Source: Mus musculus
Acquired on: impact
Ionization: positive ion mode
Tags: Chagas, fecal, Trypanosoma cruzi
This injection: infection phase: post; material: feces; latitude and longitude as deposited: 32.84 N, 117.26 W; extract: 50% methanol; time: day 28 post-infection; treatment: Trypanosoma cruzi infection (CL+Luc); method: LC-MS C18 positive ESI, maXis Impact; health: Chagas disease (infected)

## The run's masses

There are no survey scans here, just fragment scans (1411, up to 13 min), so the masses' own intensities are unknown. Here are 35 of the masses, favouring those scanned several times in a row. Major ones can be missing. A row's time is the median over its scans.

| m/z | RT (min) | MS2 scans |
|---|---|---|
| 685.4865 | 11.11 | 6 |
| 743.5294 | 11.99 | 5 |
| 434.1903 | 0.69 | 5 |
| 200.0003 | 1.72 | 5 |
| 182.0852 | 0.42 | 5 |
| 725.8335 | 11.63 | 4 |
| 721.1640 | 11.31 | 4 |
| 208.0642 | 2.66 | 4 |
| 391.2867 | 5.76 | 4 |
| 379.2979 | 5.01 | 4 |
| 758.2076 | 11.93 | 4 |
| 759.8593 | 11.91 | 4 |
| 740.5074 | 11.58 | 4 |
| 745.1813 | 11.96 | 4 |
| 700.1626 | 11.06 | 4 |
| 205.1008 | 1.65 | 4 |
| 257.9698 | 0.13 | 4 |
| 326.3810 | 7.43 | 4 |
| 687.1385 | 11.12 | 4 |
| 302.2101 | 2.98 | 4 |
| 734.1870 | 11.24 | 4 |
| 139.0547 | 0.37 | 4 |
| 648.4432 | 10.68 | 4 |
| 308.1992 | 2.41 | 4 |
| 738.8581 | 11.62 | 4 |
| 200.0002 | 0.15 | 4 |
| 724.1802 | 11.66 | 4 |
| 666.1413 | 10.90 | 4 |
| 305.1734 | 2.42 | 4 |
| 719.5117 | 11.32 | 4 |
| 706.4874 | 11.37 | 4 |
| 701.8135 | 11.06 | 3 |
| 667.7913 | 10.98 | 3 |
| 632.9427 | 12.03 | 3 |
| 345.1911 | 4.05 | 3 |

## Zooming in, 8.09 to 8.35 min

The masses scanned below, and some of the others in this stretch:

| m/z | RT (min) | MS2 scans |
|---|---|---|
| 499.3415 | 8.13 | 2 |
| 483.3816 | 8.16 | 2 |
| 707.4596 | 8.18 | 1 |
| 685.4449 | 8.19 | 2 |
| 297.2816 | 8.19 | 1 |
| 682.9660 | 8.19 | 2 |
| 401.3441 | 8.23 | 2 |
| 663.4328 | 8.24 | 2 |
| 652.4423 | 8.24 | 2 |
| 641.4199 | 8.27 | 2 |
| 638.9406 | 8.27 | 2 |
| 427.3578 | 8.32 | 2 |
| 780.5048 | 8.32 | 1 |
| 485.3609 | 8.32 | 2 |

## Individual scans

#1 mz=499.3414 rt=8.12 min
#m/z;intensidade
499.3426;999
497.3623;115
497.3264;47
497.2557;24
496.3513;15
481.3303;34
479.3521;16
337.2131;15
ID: Likely formula C29H48O5 ([M+Na]+, ion C29H48NaO5+).

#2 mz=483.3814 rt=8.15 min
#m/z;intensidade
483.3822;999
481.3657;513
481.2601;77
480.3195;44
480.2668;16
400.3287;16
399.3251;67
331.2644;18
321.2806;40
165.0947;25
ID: Ion formula probably C30H52NaO3+. This scan alone may not settle the call.

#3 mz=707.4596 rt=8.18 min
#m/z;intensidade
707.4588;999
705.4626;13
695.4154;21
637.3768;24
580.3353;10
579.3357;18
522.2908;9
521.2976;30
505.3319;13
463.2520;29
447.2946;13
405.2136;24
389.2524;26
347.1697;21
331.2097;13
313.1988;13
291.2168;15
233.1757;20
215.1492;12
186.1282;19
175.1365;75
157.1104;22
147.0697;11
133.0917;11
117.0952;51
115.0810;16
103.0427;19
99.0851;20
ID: Ion formula probably C34H68NaO13+. This scan alone may not settle the call.

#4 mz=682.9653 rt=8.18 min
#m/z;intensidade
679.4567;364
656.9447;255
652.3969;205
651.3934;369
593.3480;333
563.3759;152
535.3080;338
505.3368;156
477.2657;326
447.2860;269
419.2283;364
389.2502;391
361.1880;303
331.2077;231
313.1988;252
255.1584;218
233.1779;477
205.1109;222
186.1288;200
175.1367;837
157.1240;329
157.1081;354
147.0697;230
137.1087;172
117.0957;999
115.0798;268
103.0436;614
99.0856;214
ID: No annotation.

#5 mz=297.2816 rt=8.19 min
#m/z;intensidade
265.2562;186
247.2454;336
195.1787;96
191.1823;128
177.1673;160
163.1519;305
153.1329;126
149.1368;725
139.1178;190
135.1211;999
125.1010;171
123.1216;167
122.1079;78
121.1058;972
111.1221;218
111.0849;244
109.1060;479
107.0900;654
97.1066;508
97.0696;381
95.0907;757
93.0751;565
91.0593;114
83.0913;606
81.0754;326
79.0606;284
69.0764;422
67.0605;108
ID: Ion formula probably C19H37O2+. This scan alone may not settle the call. Some main peaks are unassigned, so the spectrum may be mixed.

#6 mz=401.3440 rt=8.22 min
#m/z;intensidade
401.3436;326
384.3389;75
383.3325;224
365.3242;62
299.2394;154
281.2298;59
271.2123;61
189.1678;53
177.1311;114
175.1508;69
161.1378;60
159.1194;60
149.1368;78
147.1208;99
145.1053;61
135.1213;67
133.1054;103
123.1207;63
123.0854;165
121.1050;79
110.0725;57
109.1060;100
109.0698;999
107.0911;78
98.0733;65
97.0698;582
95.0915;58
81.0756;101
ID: Likely formula C27H44O2 ([M+H]+, ion C27H45O2+). Some main peaks are unassigned, so the spectrum may be mixed.

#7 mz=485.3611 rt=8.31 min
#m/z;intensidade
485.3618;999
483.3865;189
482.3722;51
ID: Ion formula C29H50NaO4+; adduct and structure open. Another ion of the same compound would help confirm this.

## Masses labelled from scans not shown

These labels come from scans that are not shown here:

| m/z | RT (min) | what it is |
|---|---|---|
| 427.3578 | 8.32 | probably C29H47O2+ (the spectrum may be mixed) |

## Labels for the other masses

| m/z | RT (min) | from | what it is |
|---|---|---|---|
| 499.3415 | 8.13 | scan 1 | probably C29H48O5 [M+Na]+ |
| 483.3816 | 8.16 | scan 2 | tentatively C30H52NaO3+ |
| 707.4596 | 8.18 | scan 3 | tentatively C34H68NaO13+ |
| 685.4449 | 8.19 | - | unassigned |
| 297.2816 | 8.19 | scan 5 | tentatively C19H37O2+ (the spectrum may be mixed) |
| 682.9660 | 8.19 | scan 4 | unassigned |
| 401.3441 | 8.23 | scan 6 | probably C27H44O2 [M+H]+ (the spectrum may be mixed) |
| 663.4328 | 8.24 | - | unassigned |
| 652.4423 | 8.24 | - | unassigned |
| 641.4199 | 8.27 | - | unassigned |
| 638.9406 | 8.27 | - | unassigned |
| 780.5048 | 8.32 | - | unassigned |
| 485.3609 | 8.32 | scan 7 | probably C29H50NaO4+ |